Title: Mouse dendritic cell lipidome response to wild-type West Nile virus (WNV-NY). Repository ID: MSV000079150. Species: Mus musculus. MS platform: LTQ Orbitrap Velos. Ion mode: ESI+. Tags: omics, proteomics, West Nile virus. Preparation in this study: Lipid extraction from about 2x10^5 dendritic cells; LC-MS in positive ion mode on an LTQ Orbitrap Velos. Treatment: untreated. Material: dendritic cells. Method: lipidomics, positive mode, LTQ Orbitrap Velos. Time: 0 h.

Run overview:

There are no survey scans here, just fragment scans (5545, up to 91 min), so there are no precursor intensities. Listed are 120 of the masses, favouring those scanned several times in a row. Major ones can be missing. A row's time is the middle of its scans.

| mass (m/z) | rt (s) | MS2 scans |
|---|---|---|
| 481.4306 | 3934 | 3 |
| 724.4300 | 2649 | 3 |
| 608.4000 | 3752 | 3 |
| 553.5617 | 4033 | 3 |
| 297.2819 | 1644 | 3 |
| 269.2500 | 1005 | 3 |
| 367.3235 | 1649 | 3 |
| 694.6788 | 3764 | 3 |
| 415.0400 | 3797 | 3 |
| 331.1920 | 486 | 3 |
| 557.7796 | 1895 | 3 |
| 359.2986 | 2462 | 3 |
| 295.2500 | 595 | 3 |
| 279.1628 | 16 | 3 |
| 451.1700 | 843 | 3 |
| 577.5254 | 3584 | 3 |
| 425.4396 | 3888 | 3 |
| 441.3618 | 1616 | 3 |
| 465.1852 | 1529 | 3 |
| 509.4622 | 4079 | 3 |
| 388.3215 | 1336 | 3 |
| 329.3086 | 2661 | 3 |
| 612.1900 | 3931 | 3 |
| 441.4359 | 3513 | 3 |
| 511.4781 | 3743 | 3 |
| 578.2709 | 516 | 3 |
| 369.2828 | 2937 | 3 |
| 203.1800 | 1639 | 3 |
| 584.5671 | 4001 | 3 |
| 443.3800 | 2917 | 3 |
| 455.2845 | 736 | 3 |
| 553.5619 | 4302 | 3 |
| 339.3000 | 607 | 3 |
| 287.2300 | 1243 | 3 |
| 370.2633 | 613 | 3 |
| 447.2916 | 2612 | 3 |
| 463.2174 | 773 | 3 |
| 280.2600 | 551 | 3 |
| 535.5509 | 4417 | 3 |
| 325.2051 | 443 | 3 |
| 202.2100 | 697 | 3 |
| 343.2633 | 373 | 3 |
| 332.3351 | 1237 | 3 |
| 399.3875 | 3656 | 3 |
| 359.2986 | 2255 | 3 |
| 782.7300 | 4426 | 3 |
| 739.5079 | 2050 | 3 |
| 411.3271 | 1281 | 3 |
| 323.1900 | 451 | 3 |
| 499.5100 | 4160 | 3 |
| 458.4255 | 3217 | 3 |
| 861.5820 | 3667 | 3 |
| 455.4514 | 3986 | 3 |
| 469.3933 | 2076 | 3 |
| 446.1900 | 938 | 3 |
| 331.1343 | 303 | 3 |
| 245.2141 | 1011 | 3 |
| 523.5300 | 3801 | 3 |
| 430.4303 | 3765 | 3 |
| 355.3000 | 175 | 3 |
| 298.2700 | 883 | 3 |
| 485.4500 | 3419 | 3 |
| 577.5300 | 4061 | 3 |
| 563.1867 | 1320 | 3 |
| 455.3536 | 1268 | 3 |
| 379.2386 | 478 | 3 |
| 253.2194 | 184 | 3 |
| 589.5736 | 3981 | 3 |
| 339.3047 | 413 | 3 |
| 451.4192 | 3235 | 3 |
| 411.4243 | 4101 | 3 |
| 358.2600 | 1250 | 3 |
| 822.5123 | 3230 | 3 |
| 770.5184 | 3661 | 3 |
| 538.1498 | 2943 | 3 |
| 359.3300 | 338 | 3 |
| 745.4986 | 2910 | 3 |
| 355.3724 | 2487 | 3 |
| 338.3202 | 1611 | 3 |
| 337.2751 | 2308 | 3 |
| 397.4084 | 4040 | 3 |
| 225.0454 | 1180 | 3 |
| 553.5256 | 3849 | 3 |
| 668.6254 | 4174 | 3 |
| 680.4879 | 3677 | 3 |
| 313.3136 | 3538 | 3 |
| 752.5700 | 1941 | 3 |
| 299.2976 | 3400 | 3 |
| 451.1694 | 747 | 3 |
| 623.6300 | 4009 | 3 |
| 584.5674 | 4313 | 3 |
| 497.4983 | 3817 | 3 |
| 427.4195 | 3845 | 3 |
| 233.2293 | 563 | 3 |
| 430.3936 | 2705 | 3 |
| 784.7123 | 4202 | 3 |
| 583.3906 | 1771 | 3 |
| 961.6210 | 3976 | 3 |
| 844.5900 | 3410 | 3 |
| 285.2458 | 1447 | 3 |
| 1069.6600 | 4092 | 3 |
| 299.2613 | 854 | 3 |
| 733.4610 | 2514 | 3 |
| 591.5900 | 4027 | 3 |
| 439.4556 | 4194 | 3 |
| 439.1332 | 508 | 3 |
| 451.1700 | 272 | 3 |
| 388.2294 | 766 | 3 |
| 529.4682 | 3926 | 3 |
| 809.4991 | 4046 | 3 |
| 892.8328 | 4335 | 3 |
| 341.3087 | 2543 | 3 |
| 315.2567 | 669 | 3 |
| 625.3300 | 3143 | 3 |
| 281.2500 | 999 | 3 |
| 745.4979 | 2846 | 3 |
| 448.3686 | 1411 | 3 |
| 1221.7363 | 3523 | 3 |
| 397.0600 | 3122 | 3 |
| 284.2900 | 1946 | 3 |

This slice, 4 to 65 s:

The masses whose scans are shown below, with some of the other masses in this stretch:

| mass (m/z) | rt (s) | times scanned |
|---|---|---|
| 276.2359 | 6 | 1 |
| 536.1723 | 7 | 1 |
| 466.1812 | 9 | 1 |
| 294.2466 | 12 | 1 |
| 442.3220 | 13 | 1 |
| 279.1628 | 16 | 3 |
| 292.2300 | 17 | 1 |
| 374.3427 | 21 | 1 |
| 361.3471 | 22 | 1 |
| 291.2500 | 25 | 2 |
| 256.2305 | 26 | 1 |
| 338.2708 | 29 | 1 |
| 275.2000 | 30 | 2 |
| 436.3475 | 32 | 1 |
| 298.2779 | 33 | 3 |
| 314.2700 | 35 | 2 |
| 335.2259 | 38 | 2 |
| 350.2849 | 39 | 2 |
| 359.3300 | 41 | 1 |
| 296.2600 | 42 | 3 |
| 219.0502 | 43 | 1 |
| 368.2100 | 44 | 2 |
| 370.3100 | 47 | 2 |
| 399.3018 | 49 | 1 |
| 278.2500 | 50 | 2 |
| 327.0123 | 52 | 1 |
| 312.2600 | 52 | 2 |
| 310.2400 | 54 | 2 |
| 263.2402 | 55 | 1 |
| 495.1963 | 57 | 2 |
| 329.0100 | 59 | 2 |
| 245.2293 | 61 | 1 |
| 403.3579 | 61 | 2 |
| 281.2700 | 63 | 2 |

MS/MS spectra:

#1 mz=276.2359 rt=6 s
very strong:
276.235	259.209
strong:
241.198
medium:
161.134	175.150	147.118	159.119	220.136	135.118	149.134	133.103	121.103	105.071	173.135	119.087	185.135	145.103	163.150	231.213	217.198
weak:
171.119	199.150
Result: The ion is C18H30NO+.
Annotated peaks:
- 276.235 C18H30NO+ (precursor)
- 259.209 C18H27O+ (loss of NH3)
- 241.198 C18H25+ (loss of H2O + NH3)
- 231.213 C17H27+ (loss of CH3NO)
- 217.198 C16H25+ (loss of C2H5NO)
- 199.150 C15H19+
- 175.150 C13H19+
- 173.135 C13H17+
- 163.150 C12H19+
- 161.134 C12H17+
- 159.119 C12H15+
- 149.134 C11H17+
- 147.118 C11H15+
- 145.103 C11H13+
- 135.118 C10H15+
- 133.103 C10H13+
- 121.103 C9H13+
- 119.087 C9H11+
- 105.071 C8H9+

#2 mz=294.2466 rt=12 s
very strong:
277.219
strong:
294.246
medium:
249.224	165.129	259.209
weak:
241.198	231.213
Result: Best ion formula, uncertain: C18H32NO2+.
Annotated peaks:
- 294.246 C18H32NO2+ (precursor)
- 277.219 C18H29O2+ (loss of NH3)
- 259.209 C18H27O+ (loss of H2O + NH3)
- 249.224 C17H29O+ (loss of CH3NO)
- 165.129 C11H17O+

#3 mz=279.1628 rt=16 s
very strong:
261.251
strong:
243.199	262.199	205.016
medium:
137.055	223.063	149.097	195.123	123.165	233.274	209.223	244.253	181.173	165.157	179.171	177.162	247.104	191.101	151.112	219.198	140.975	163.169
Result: Best ion formula, uncertain: C16H23O4+. This scan alone may not settle the call. Some main peaks are unassigned, so the spectrum may be mixed.

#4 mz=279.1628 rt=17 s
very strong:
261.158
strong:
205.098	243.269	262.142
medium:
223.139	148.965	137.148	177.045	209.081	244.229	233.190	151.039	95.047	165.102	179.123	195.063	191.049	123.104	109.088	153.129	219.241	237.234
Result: Best ion formula, uncertain: C16H23O4+. This scan alone may not settle the call. Some main peaks are unassigned, so the spectrum may be mixed.

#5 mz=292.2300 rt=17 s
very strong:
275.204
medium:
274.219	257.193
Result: The ion is C18H30NO2+.
Annotated peaks:
- 275.204 C18H27O2+ (loss of NH3)
- 274.219 C18H28NO+ (loss of H2O)
- 257.193 C18H25O+ (loss of H2O + NH3)

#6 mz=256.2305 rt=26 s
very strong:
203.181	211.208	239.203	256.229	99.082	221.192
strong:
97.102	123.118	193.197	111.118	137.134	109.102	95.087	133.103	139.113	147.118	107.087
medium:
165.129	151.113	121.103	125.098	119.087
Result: The ion is C15H30NO2+.
Annotated peaks:
- 256.229 C15H30NO2+ (precursor)
- 239.203 C15H27O2+ (loss of NH3)
- 221.192 C15H25O+ (loss of H2O + NH3)
- 211.208 C14H27O+ (loss of CH3NO)
- 203.181 C15H23+ (loss of 2 H2O + NH3)
- 193.197 C14H25+ (loss of CH5NO2)
- 139.113 C9H15O+
- 137.134 C10H17+
- 133.103 C10H13+
- 125.098 C8H13O+
- 123.118 C9H15+
- 121.103 C9H13+
- 119.087 C9H11+
- 111.118 C8H15+
- 109.102 C8H13+
- 107.087 C8H11+
- 99.082 C6H11O+
- 97.102 C7H13+
- 95.087 C7H11+

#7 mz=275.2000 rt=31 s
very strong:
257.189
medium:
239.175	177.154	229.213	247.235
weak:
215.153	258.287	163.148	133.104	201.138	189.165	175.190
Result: Ion C18H27O2+, likely [M+H]+ of C18H26O2; structure open.

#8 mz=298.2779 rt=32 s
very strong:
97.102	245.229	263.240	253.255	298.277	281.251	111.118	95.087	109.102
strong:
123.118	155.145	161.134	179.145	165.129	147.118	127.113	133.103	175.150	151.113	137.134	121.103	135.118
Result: Best ion formula, uncertain: C18H36NO2+.
Annotated peaks:
- 298.277 C18H36NO2+ (precursor)
- 281.251 C18H33O2+ (loss of NH3)
- 263.240 C18H31O+ (loss of H2O + NH3)
- 253.255 C17H33O+ (loss of CH3NO)
- 245.229 C18H29+ (loss of 2 H2O + NH3)
- 161.134 C12H17+
- 155.145 C10H19O+
- 151.113 C10H15O+
- 147.118 C11H15+
- 137.134 C10H17+
- 135.118 C10H15+
- 133.103 C10H13+
- 127.113 C8H15O+
- 123.118 C9H15+
- 121.103 C9H13+
- 111.118 C8H15+
- 109.102 C8H13+
- 97.102 C7H13+
- 95.087 C7H11+

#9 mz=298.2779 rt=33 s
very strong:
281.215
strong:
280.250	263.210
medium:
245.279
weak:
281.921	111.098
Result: Best ion formula, uncertain: C18H36NO2+. This scan alone may not settle the call. Some main peaks are unassigned, so the spectrum may be mixed.

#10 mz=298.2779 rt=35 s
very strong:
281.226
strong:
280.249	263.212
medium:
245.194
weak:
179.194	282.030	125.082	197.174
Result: Best ion formula, uncertain: C18H36NO2+. This scan alone may not settle the call. Some main peaks are unassigned, so the spectrum may be mixed.

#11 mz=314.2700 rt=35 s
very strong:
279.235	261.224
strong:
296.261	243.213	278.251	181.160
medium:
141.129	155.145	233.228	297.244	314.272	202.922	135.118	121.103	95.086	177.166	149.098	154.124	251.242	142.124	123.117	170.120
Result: The ion is C18H36NO3+.
Annotated peaks:
- 314.272 C18H36NO3+ (precursor)
- 297.244 C18H33O3+ (loss of NH3)
- 296.261 C18H34NO2+ (loss of H2O)
- 279.235 C18H31O2+ (loss of H2O + NH3)
- 278.251 C18H32NO+ (loss of 2 H2O)
- 261.224 C18H29O+ (loss of 2 H2O + NH3)
- 251.242 C17H31O+ (loss of CH5NO2)
- 243.213 C18H27+
- 233.228 C17H29+
- 181.160 C12H21O+
- 170.120 C9H16NO2+
- 155.145 C10H19O+
- 154.124 C9H16NO+
- 149.098 C10H13O+
- 141.129 C9H17O+
- 135.118 C10H15+
- 123.117 C9H15+
- 121.103 C9H13+
- 95.086 C7H11+

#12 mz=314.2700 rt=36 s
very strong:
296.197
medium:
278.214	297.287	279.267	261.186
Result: The ion is C18H36NO3+. This scan alone may not settle the call. Some main peaks are unassigned, so the spectrum may be mixed.

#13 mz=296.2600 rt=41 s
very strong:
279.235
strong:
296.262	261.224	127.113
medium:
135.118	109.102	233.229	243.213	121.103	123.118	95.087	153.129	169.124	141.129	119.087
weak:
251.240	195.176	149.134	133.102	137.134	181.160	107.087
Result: Best ion formula, uncertain: C18H34NO2+.
Annotated peaks:
- 296.262 C18H34NO2+ (precursor)
- 279.235 C18H31O2+ (loss of NH3)
- 261.224 C18H29O+ (loss of H2O + NH3)
- 251.240 C17H31O+ (loss of CH3NO)
- 243.213 C18H27+ (loss of 2 H2O + NH3)
- 233.229 C17H29+ (loss of CH5NO2)
- 195.176 C13H23O+
- 169.124 C10H17O2+
- 153.129 C10H17O+
- 141.129 C9H17O+
- 135.118 C10H15+
- 127.113 C8H15O+
- 123.118 C9H15+
- 121.103 C9H13+
- 119.087 C9H11+
- 109.102 C8H13+
- 95.087 C7H11+

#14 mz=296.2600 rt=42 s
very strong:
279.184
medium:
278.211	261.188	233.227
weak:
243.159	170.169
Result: The ion is C18H34NO2+. This scan alone may not settle the call. Some main peaks are unassigned, so the spectrum may be mixed.

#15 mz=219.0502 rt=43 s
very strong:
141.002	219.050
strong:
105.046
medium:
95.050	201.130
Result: Ion C12H11O2S+, likely [M+H]+ of C12H10O2S; structure open.
Structure candidates for C12H10O2S [M+H]+, most likely first:
- 0.44 Diphenylsulfone, O=S(=O)(c1ccccc1)c1ccccc1
- 0.56 not listed
Annotated peaks:
- 219.050 C12H11O2S+ (precursor)
- 141.002 C6H5O2S+ (loss of C6H6)
- 95.050 C6H7O+

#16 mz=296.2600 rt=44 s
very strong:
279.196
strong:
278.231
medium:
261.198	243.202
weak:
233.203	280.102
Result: Best ion formula, uncertain: C18H34NO2+. Some main peaks are unassigned, so the spectrum may be mixed.

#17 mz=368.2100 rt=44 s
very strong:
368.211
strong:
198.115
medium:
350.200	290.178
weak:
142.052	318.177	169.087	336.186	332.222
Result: Ion C19H30NO6+, likely [M+H]+ of C19H29NO6; structure open.
Annotated peaks:
- 368.211 C19H30NO6+ (precursor)
- 350.200 C19H28NO5+ (loss of H2O)
- 318.177 C18H24NO4+
- 290.178 C17H24NO3+ (loss of C2H6O3)
- 198.115 C10H16NO3+
- 142.052 C6H8NO3+

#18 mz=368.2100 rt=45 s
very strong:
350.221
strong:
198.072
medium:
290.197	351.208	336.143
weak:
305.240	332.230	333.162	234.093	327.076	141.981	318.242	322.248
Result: The ion is C19H30NO6+. This scan alone may not settle the call. Some main peaks are unassigned, so the spectrum may be mixed.

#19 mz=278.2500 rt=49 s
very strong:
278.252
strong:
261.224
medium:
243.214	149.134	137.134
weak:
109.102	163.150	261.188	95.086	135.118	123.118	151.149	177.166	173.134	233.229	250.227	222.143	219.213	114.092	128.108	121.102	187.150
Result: The ion is C18H32NO+.
Annotated peaks:
- 278.252 C18H32NO+ (precursor)
- 261.224 C18H29O+ (loss of NH3)
- 243.214 C18H27+ (loss of H2O + NH3)
- 233.229 C17H29+ (loss of CH3NO)
- 219.213 C16H27+ (loss of C2H5NO)
- 177.166 C13H21+
- 163.150 C12H19+
- 151.149 C11H19+
- 149.134 C11H17+
- 137.134 C10H17+
- 135.118 C10H15+
- 128.108 C7H14NO+
- 123.118 C9H15+
- 114.092 C6H12NO+
- 109.102 C8H13+
- 95.086 C7H11+

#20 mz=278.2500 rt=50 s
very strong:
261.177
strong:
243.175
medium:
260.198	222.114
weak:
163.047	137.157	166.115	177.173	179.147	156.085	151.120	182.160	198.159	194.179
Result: The ion is C18H32NO+. This scan alone may not settle the call. Some main peaks are unassigned, so the spectrum may be mixed.

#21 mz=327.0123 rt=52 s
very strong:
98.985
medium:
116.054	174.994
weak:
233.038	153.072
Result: Ion C9H19Cl3O4P+, likely [M+H]+ of C9H18Cl3O4P; structure open.
Structure candidates for C9H18Cl3O4P [M+H]+, most likely first:
- 0.09 Tris(1-chloro-2-propyl)phosphate, CC(CCl)OP(=O)(OC(C)CCl)OC(C)CCl
- 0.04 Tris(2-chloropropyl) phosphate, CC(Cl)COP(=O)(OCC(C)Cl)OCC(C)Cl
- 0.03 Tris(3-chloropropyl) phosphate, O=P(OCCCCl)(OCCCCl)OCCCCl
- 0.84 not listed

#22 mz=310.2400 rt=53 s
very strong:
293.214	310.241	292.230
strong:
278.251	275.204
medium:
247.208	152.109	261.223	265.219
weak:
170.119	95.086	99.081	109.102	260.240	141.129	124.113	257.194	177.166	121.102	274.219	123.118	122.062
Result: The ion is C18H32NO3+.
Annotated peaks:
- 310.241 C18H32NO3+ (precursor)
- 293.214 C18H29O3+ (loss of NH3)
- 292.230 C18H30NO2+ (loss of H2O)
- 275.204 C18H27O2+ (loss of H2O + NH3)
- 265.219 C17H29O2+ (loss of CH3NO)
- 247.208 C17H27O+ (loss of CH5NO2)
- 170.119 C9H16NO2+
- 152.109 C9H14NO+
- 109.102 C8H13+
- 99.081 C6H11O+
- 95.086 C7H11+

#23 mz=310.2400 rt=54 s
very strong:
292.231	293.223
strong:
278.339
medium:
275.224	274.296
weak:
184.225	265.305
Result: The ion is C18H32NO3+. This scan alone may not settle the call.
Annotated peaks:
- 292.231 C18H30NO2+ (loss of H2O)

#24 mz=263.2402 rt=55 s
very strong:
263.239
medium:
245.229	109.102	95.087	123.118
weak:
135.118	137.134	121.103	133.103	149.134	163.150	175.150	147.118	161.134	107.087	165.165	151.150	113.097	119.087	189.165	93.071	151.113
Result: Ion C18H31O+, likely [M+H-H2O]+ of C18H32O2; structure open. Class: Fatty Acyls.
Annotated peaks:
- 263.239 C18H31O+ (precursor)
- 245.229 C18H29+ (loss of H2O)
- 189.165 C14H21+ (loss of C4H10O)
- 175.150 C13H19+ (loss of C5H12O)
- 165.165 C12H21+ (loss of C6H10O)
- 163.150 C12H19+
- 161.134 C12H17+
- 151.150 C11H19+
- 151.113 C10H15O+
- 149.134 C11H17+
- 147.118 C11H15+
- 137.134 C10H17+
- 135.118 C10H15+
- 133.103 C10H13+
- 123.118 C9H15+
- 121.103 C9H13+
- 119.087 C9H11+
- 113.097 C7H13O+
- 109.102 C8H13+
- 107.087 C8H11+
- 95.087 C7H11+
- 93.071 C7H9+

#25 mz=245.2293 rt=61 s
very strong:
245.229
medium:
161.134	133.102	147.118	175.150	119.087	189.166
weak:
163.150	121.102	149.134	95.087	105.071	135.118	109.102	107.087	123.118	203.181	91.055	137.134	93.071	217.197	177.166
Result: The ion is C18H29+.
Annotated peaks:
- 245.229 C18H29+ (precursor)
- 217.197 C16H25+ (loss of C2H4)
- 203.181 C15H23+ (loss of C3H6)
- 189.166 C14H21+ (loss of C4H8)
- 177.166 C13H21+ (loss of C5H8)
- 175.150 C13H19+ (loss of C5H10)
- 163.150 C12H19+ (loss of C6H10)
- 161.134 C12H17+ (loss of C6H12)
- 149.134 C11H17+ (loss of C7H12)
- 147.118 C11H15+ (loss of C7H14)
- 137.134 C10H17+
- 135.118 C10H15+
- 133.102 C10H13+
- 123.118 C9H15+
- 121.102 C9H13+
- 119.087 C9H11+
- 109.102 C8H13+
- 107.087 C8H11+
- 105.071 C8H9+
- 95.087 C7H11+
- 93.071 C7H9+
- 91.055 C7H7+

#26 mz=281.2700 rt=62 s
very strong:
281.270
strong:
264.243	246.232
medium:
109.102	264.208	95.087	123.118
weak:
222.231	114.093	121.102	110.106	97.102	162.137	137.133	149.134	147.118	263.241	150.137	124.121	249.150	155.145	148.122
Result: Best ion formula, uncertain: C18H34NO+. The selected precursor is its M+1 isotope peak.

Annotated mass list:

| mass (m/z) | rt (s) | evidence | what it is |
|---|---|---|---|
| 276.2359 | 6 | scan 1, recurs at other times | C18H30NO+ (perhaps background, or a peak's tail) |
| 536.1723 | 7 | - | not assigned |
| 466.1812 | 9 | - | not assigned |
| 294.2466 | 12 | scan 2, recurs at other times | tentatively C18H32NO2+ (perhaps background, or a peak's tail) |
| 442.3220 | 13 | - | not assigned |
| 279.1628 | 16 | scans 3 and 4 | tentatively C16H23O4+ (the spectrum may be mixed) |
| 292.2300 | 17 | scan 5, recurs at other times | C18H30NO2+ (perhaps background, or a peak's tail) |
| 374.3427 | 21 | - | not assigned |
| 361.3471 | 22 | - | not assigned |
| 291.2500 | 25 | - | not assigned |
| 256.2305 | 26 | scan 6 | C15H30NO2+ |
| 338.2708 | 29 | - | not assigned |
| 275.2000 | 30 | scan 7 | probably C18H26O2 [M+H]+ |
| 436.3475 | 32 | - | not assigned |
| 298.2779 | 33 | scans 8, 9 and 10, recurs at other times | tentatively C18H36NO2+ (perhaps background, or a peak's tail) |
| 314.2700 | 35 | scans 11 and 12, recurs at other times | C18H36NO3+ (perhaps background, or a peak's tail) |
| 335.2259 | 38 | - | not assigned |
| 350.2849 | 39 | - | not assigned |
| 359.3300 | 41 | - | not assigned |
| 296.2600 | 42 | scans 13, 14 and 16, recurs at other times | tentatively C18H34NO2+ (perhaps background, or a peak's tail) |
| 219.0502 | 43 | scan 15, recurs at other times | probably C12H10O2S [M+H]+ (perhaps background, or a peak's tail) |
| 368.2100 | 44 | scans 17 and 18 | probably C19H29NO6 [M+H]+ |
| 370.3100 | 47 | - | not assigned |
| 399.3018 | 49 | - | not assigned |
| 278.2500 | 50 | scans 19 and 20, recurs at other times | C18H32NO+ (perhaps background, or a peak's tail) |
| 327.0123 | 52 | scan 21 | probably C9H18Cl3O4P [M+H]+ |
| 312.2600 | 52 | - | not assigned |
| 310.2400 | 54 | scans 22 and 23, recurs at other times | C18H32NO3+ (perhaps background, or a peak's tail) |
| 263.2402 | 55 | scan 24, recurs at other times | probably C18H32O2 [M+H-H2O]+ (perhaps background, or a peak's tail) |
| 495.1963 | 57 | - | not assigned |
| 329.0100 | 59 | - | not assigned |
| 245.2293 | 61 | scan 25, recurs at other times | C18H29+ (perhaps background, or a peak's tail) |
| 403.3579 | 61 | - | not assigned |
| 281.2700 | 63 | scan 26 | perhaps an isotope peak of C18H34NO+ |